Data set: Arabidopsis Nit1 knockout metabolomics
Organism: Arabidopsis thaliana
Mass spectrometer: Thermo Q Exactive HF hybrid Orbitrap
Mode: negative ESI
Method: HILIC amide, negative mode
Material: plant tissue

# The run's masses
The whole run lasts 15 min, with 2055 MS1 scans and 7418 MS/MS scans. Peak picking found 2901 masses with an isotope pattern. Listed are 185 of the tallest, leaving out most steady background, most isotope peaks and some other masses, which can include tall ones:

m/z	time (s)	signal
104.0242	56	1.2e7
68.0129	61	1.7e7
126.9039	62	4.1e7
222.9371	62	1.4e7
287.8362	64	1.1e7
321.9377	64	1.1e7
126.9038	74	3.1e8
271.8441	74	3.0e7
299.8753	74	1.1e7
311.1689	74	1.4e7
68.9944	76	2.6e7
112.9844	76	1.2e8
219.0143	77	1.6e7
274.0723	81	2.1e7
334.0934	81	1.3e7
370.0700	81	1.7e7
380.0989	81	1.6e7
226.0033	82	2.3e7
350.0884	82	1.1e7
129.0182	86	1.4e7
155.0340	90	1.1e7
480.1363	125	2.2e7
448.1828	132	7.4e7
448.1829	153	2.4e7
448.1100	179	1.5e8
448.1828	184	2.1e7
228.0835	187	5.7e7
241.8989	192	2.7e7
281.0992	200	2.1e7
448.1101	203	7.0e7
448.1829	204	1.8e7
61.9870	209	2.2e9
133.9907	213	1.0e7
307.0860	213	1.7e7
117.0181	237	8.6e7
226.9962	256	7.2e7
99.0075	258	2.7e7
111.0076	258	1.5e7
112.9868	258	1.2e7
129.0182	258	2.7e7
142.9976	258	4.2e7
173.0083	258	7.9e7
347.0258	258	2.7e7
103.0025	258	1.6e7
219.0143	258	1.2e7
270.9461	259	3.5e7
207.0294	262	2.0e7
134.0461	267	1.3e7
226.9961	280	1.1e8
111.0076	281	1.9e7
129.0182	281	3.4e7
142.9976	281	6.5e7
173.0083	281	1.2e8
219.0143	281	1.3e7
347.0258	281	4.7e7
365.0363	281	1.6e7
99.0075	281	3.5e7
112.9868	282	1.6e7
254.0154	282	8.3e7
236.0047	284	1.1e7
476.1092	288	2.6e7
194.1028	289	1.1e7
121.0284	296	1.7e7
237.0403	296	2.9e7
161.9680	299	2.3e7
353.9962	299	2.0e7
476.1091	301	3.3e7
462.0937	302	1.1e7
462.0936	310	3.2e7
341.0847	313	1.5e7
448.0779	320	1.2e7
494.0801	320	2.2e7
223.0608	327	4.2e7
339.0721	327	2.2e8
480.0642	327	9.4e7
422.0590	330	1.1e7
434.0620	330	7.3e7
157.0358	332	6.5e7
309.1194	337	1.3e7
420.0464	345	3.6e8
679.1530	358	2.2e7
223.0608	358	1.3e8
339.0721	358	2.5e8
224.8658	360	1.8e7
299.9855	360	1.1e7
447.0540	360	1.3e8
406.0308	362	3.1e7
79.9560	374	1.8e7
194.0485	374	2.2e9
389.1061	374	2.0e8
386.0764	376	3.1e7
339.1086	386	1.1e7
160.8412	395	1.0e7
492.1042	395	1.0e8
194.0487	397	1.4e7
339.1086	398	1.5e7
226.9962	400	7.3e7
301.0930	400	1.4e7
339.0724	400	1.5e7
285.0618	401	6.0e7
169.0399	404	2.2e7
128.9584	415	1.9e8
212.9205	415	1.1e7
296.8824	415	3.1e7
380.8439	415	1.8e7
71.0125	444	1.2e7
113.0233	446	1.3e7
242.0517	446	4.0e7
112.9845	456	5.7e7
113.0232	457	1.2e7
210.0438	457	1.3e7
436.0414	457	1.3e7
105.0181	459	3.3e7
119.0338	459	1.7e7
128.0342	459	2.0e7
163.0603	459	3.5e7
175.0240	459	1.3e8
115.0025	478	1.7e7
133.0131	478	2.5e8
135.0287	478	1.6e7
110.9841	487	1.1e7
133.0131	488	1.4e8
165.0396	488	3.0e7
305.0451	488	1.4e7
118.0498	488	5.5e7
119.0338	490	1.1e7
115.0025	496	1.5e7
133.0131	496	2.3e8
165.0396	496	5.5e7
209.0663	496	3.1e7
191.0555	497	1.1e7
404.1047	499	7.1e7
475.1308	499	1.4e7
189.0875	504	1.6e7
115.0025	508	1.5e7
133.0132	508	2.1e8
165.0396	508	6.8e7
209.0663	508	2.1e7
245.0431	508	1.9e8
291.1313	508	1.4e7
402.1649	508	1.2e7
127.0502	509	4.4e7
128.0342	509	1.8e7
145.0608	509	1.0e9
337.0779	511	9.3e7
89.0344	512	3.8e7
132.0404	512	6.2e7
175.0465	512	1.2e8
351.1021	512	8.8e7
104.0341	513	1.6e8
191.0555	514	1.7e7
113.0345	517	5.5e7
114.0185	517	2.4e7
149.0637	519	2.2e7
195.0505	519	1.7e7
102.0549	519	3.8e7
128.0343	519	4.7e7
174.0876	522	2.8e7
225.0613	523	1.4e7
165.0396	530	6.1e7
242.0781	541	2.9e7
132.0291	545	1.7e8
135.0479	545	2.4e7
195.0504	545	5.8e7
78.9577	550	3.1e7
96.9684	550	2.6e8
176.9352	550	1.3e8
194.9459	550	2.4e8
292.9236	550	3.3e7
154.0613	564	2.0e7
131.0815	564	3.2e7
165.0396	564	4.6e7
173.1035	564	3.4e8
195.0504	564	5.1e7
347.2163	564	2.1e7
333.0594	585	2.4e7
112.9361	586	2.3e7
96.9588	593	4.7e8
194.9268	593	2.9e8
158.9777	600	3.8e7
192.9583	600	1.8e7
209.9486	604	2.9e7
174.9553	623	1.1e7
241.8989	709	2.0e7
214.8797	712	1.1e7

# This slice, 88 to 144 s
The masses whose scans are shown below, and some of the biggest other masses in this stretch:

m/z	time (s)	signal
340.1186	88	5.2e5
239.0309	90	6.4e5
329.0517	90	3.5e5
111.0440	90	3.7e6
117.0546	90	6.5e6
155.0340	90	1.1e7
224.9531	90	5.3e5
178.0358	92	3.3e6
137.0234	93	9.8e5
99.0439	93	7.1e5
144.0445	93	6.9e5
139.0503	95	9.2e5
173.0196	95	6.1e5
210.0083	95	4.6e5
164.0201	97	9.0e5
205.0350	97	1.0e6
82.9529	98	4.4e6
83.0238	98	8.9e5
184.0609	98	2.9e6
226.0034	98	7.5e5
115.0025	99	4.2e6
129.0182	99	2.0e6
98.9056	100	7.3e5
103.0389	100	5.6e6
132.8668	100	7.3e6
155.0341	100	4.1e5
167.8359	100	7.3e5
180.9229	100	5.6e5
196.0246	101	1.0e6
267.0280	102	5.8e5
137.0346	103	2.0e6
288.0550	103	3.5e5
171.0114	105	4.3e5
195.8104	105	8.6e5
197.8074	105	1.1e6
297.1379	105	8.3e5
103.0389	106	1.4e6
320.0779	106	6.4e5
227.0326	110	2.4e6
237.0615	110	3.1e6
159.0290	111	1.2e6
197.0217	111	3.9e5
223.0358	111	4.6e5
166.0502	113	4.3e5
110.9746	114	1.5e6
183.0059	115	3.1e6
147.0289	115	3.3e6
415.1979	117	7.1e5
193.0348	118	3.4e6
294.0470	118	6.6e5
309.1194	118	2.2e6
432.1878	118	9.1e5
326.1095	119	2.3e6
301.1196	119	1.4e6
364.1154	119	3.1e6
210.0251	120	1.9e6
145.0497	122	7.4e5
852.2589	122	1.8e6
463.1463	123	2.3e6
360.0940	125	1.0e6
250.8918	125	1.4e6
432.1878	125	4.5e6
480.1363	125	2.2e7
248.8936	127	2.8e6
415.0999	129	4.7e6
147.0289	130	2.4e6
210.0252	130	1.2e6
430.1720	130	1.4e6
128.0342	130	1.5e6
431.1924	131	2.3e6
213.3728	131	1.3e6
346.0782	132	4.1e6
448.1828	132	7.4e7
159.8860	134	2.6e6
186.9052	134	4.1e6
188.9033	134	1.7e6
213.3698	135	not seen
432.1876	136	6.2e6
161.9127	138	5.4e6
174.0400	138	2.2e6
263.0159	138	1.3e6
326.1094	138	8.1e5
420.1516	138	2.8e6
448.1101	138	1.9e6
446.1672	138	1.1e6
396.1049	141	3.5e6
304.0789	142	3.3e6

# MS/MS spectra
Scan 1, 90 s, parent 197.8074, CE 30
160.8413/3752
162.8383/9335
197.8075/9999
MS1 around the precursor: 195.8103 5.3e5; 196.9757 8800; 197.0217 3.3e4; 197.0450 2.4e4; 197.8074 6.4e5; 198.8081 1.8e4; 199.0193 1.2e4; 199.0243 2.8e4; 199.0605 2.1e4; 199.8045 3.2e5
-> Reads as inorganic or metal-containing ion. This scan alone may not settle the call. (p = 0.78)

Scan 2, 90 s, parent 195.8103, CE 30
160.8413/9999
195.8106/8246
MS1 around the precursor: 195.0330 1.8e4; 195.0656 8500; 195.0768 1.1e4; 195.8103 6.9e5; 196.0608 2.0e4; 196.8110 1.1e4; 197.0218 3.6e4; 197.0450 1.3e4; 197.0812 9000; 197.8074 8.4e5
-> Reads as inorganic or metal-containing ion. (p = 0.80)

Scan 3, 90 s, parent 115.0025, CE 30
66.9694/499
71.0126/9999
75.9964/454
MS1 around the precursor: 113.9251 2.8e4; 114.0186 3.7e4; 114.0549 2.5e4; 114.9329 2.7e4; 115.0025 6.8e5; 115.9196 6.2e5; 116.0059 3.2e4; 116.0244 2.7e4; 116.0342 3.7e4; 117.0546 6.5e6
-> Likely formula C4H4O4 ([M-H]-, ion C4H3O4-). (p = 0.77).
Annotated peaks:
- 71.0126: C3H3O2- loss of CO2
Chance of each structure for C4H4O4 [M-H]-:
- Fumaric acid, O=C(O)C=CC(=O)O, p=0.41
- other, p=0.59

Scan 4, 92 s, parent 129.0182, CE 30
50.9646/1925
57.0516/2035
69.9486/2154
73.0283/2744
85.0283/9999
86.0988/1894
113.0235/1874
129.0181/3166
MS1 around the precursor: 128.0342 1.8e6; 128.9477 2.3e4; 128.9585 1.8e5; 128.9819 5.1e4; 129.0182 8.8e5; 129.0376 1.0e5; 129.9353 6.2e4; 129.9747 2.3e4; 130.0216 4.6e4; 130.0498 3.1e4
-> Ion formula probably C5H5O4-. (p = 0.71).
Annotated peaks:
- 73.0283: C3H5O2- loss of C2O2
- 85.0283: C4H5O2- loss of CO2
- 129.0181: C5H5O4- precursor

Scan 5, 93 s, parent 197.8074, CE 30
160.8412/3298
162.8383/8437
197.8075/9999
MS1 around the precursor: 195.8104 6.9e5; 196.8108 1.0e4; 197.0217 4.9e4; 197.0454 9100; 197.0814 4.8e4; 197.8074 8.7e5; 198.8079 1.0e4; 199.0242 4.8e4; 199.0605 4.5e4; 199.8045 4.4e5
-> Reads as inorganic or metal-containing ion. This scan alone may not settle the call. (p = 0.78)

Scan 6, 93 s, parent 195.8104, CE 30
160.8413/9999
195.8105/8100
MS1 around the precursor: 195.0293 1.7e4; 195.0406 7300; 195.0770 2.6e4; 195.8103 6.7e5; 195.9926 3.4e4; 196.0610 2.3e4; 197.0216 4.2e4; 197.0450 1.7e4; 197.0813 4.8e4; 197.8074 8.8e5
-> Reads as inorganic or metal-containing ion. This scan alone may not settle the call. (p = 0.78)

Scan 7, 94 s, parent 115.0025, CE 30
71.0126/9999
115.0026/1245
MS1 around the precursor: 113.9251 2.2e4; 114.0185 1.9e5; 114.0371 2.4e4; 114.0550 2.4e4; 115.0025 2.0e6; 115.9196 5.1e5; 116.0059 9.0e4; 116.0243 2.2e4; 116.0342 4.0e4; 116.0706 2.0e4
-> Ion formula probably C4H3O4-. (p = 0.52).
Annotated peaks:
- 71.0126: C3H3O2- loss of CO2
- 115.0026: C4H3O4- precursor
Chance of each structure for C4H4O4 [M-H]-:
- Fumaric acid, O=C(O)C=CC(=O)O, p=0.38
- other, p=0.62

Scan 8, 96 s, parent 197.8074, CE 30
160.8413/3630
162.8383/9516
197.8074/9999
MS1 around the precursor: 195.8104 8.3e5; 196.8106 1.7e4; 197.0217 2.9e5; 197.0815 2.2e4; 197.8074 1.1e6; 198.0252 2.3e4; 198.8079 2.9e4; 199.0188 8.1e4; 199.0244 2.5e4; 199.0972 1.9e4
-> Reads as inorganic or metal-containing ion. This scan alone may not settle the call. (p = 0.78)

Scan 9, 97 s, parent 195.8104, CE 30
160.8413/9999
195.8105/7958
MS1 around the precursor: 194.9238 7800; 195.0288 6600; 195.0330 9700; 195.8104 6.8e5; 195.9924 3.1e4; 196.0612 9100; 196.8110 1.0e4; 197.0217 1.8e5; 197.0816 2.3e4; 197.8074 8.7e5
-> Reads as inorganic or metal-containing ion. This scan alone may not settle the call. (p = 0.78)

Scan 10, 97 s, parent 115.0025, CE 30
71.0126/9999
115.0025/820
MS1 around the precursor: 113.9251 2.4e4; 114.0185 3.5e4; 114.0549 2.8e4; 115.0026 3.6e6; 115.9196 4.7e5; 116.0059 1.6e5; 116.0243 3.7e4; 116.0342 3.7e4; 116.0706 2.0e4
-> Likely formula C4H4O4 ([M-H]-, ion C4H3O4-). This scan alone may not settle the call. (p = 0.77).
Annotated peaks:
- 71.0126: C3H3O2- loss of CO2
- 115.0025: C4H3O4- precursor
Chance of each structure for C4H4O4 [M-H]-:
- Fumaric acid, O=C(O)C=CC(=O)O, p=0.33
- other, p=0.67

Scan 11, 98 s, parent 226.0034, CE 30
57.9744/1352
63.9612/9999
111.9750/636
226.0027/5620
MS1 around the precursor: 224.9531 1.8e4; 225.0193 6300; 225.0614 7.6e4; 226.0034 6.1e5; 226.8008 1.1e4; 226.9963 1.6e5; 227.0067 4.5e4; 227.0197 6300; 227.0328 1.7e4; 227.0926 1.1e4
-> Reads as inorganic or metal-containing ion. This scan alone may not settle the call. (p = 0.78)

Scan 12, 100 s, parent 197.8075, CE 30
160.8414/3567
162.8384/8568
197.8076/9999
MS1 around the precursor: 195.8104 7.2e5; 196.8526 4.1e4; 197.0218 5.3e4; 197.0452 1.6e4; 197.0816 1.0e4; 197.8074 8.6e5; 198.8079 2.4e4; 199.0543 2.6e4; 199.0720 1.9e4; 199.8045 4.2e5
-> Reads as inorganic or metal-containing ion. This scan alone may not settle the call. (p = 0.78)

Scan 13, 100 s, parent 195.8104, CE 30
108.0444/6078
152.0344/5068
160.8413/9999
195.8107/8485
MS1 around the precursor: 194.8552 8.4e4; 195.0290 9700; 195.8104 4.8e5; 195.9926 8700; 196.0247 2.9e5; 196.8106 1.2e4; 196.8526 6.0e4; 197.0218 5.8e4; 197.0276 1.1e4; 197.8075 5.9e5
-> Reads as inorganic or metal-containing ion. This scan alone may not settle the call. (p = 0.78)

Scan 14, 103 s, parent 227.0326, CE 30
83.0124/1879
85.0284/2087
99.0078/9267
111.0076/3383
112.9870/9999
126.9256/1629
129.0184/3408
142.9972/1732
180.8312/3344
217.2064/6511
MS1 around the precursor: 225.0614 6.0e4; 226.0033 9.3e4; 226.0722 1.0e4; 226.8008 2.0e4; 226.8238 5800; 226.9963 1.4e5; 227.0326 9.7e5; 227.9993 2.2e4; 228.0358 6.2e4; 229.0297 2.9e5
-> Likely formula C7H12O6 ([M+Cl]-, ion C7H12ClO6-). This ion alone may not settle the call. (p = 0.87).
Annotated peaks:
- 83.0124: C4H3O2-
- 85.0284: C4H5O2-
- 99.0078: C4H3O3-
- 111.0076: C5H3O3-
- 112.9870: C4HO4-
- 129.0184: C5H5O4-

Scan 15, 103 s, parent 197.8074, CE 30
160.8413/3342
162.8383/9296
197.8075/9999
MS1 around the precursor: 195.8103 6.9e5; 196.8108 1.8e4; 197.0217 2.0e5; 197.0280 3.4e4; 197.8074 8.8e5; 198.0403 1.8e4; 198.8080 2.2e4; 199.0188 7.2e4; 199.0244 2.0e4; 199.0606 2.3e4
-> Reads as inorganic or metal-containing ion. This scan alone may not settle the call. (p = 0.78)

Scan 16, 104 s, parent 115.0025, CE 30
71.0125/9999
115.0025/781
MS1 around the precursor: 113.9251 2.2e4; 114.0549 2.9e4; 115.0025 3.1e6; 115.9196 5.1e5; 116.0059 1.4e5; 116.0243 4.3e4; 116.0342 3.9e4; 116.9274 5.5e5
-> Likely formula C4H4O4 ([M-H]-, ion C4H3O4-). (p = 0.77).
Annotated peaks:
- 71.0125: C3H3O2- loss of CO2
- 115.0025: C4H3O4- precursor
Chance of each structure for C4H4O4 [M-H]-:
- Fumaric acid, O=C(O)C=CC(=O)O, p=0.41
- other, p=0.59

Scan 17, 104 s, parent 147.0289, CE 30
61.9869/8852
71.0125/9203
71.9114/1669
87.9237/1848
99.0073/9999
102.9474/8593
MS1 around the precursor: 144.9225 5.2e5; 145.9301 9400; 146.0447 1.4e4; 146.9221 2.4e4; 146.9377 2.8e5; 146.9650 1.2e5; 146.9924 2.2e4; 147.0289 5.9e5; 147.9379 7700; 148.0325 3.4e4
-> Ion formula probably C5H7O5-. Much of the strong signal is not assigned to this ion.

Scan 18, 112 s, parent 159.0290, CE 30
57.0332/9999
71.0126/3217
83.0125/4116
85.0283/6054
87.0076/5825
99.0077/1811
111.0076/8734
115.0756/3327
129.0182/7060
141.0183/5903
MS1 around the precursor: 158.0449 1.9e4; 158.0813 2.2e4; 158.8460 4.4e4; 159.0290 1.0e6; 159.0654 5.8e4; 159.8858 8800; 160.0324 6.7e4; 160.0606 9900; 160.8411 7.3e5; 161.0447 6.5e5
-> Ion formula probably C6H7O5-. (p = 0.89).
Annotated peaks:
- 57.0332: C3H5O-
- 71.0126: C3H3O2- loss of C3H4O3
- 83.0125: C4H3O2- loss of C2H4O3
- 85.0283: C4H5O2- loss of C2H2O3
- 87.0076: C3H3O3- loss of C3H4O2
- 99.0077: C4H3O3- loss of C2H4O2
- 111.0076: C5H3O3- loss of CH4O2
- 129.0182: C5H5O4- loss of CH2O
- 141.0183: C6H5O4- loss of H2O

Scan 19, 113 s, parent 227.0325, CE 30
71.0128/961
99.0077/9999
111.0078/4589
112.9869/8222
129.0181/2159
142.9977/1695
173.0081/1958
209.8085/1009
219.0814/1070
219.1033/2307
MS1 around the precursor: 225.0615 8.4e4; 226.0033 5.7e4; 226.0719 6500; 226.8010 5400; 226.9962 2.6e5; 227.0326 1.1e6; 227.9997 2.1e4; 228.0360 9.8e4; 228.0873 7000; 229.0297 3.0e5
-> Likely formula C7H12O6 ([M+Cl]-, ion C7H12ClO6-). This ion alone may not settle the call. (p = 0.91).
Annotated peaks:
- 71.0128: C3H3O2-
- 99.0077: C4H3O3-
- 111.0078: C5H3O3-
- 112.9869: C4HO4-
- 129.0181: C5H5O4-

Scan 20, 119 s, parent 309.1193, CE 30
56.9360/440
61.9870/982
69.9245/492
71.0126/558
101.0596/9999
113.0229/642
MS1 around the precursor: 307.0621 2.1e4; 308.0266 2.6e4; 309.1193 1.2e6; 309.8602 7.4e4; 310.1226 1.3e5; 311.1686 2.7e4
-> Ion formula C12H21O9-; adduct and structure open. (p = 0.94).
Annotated peaks:
- 71.0126: C3H3O2-
- 101.0596: C5H9O2-
- 113.0229: C5H5O3-

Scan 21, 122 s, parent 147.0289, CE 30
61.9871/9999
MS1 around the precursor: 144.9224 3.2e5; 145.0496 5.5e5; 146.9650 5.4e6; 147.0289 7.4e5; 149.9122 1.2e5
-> Ion formula probably C5H7O5-. This ion alone may not settle the call. Much of the strong signal is not assigned to this ion. The spectrum may be mixed.

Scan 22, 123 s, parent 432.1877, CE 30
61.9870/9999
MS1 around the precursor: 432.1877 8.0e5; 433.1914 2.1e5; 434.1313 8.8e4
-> Ion formula probably C19H30NO10-. This scan alone may not settle the call. (p = 0.76)

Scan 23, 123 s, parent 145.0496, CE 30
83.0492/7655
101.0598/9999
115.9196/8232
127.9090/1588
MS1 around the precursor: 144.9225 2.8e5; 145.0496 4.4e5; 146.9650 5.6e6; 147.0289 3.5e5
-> Ion formula C6H9O4-; adduct and structure open. (p = 1.00). Likely class: Fatty Acyls.
Annotated peaks:
- 83.0492: C5H7O- loss of CH2O3
- 101.0598: C5H9O2- loss of CO2

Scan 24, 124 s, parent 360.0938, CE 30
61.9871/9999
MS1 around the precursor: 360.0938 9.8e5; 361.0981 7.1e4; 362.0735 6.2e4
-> Formula candidates: C14H18NO10-, score 0.77; C18H18NO5S-, score 0.11. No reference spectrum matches.

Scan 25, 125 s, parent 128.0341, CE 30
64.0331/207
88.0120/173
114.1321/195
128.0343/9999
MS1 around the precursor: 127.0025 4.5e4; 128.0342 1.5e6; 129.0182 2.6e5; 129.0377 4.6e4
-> Ion formula probably C5H6NO3-. This scan alone may not settle the call.

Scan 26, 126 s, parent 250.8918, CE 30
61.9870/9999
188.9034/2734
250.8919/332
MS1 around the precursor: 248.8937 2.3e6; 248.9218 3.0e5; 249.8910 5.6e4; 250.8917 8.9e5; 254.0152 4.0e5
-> Reads as inorganic or metal-containing ion. (p = 0.80)

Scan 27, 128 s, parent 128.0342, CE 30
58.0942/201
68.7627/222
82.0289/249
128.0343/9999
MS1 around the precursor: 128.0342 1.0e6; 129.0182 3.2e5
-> Ion formula C5H6NO3-; adduct and structure open. This scan alone may not settle the call.

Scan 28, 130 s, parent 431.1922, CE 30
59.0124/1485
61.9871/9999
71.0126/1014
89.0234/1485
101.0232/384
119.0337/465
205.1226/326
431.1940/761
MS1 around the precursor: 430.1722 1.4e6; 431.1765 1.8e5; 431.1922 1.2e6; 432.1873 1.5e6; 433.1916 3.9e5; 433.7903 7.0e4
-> Ion formula C20H31O10-; adduct and structure open. Much of the strong signal is not assigned to this ion.

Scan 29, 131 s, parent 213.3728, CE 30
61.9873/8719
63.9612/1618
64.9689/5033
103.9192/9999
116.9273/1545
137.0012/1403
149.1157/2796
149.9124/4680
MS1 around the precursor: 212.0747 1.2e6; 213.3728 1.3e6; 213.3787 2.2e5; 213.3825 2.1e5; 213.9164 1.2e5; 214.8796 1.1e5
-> Reads as inorganic or metal-containing ion. (p = 0.80)

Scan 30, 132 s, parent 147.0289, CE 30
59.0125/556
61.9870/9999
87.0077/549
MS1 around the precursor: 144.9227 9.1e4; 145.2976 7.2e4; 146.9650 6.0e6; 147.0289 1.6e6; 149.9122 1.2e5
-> Ion formula probably C5H7O5-. This ion alone may not settle the call. Much of the strong signal is not assigned to this ion. The spectrum may be mixed.

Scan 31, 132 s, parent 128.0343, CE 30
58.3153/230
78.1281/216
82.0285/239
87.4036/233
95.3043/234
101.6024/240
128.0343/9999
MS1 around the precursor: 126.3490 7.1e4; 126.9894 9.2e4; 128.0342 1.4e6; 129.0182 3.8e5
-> Ion formula probably C5H6NO3-. This scan alone may not settle the call.

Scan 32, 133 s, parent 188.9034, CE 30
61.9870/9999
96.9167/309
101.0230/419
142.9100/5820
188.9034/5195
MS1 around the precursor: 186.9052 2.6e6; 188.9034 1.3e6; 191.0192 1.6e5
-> Reads as inorganic or metal-containing ion. (p = 0.80)

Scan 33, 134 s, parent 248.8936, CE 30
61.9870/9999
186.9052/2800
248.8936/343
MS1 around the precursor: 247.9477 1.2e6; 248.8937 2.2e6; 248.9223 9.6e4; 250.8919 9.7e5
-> Reads as inorganic or metal-containing ion. (p = 0.80)

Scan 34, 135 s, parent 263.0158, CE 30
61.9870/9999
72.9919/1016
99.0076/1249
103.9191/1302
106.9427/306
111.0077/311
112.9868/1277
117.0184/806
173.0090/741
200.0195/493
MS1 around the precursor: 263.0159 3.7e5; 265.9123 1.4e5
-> Ion formula probably C7H7N2O9-. (p = 0.70).
Annotated peaks:
- 72.9919: C2HO3-
- 99.0076: C4H3O3-
- 112.9868: C4HO4-
- 117.0184: C4H5O4-
- 173.0090: C6H5O6- loss of CH2N2O3

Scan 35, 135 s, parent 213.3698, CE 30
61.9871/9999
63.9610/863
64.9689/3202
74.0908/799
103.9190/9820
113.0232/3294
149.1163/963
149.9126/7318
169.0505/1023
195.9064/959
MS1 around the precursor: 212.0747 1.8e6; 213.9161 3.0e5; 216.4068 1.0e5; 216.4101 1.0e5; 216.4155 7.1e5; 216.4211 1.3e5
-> Reads as inorganic or metal-containing ion. (p = 0.80)

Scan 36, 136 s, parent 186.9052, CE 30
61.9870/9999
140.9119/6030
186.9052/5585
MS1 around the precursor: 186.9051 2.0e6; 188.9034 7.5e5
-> Reads as inorganic or metal-containing ion. (p = 0.80)

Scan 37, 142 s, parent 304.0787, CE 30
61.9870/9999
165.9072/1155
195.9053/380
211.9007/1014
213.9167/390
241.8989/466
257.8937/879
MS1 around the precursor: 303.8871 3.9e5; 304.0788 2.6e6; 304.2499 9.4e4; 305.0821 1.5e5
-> Formula candidates: C10H14N3O8-, score 0.30. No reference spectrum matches.

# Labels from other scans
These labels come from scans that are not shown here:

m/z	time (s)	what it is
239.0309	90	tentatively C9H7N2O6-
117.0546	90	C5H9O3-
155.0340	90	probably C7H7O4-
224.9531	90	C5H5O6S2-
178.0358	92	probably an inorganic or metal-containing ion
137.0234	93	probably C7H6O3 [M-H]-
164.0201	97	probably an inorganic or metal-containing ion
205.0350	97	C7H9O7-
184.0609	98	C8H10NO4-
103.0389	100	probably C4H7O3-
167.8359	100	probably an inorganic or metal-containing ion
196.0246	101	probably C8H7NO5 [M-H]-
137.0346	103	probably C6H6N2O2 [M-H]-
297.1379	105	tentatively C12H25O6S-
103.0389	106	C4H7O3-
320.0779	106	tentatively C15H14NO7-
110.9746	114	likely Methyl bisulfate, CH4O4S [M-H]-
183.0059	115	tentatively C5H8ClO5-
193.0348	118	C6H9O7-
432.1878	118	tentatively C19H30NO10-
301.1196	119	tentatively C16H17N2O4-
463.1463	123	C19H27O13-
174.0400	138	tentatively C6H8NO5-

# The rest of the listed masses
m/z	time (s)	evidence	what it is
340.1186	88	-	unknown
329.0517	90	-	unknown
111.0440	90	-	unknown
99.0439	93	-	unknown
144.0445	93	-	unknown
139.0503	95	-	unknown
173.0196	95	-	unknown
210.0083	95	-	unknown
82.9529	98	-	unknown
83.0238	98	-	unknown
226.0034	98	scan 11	probably an inorganic or metal-containing ion
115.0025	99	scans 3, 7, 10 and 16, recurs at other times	probably C4H4O4 [M-H]- (perhaps background, or a peak's tail)
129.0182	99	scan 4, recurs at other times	tentatively C5H5O4- (perhaps background, or a peak's tail)
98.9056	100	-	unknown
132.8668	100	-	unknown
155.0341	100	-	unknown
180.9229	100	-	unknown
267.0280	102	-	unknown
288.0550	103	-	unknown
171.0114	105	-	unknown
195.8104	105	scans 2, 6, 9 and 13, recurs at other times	probably an inorganic or metal-containing ion (perhaps background, or a peak's tail)
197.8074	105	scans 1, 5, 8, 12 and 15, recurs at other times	probably an inorganic or metal-containing ion (perhaps background, or a peak's tail)
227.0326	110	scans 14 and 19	probably C7H12O6 [M+Cl]-
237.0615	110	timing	probably [M+HCOO]- of the molecule that gives 227.0326 (C7H12O6)
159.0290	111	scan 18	tentatively C6H7O5-
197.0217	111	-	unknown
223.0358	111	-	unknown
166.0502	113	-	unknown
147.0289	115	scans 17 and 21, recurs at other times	tentatively C5H7O5- (the spectrum may be mixed) (perhaps background, or a peak's tail)
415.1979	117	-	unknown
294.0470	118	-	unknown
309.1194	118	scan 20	C12H21O9-
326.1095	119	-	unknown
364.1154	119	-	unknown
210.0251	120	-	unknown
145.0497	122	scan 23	C6H9O4-
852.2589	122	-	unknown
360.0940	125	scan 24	unknown
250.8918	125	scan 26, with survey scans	probably an isotope peak of 248.8936
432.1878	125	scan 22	tentatively C19H30NO10-
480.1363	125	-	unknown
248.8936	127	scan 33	probably an inorganic or metal-containing ion
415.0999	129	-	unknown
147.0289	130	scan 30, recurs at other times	tentatively C5H7O5- (the spectrum may be mixed) (perhaps background, or a peak's tail)
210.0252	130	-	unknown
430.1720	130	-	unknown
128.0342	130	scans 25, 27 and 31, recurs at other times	tentatively C5H6NO3- (perhaps background, or a peak's tail)
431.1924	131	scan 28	probably C20H31O10- (the spectrum may be mixed)
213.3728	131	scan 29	probably an inorganic or metal-containing ion
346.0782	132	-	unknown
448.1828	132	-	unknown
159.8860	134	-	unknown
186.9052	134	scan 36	probably an inorganic or metal-containing ion
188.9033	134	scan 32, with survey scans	probably an isotope peak of 186.9052
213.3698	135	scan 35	probably an inorganic or metal-containing ion (not in the survey scan, so doubtful)
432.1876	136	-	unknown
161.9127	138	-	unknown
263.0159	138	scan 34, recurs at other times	tentatively C7H7N2O9- (perhaps background, or a peak's tail)
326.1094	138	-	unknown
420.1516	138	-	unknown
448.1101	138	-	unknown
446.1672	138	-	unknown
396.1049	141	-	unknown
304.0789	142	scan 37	unknown

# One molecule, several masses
- At 110 s, 2 masses probably come from one molecule, C7H12O6: 227.0326 [M+Cl]- and 237.0615 [M+HCOO]-.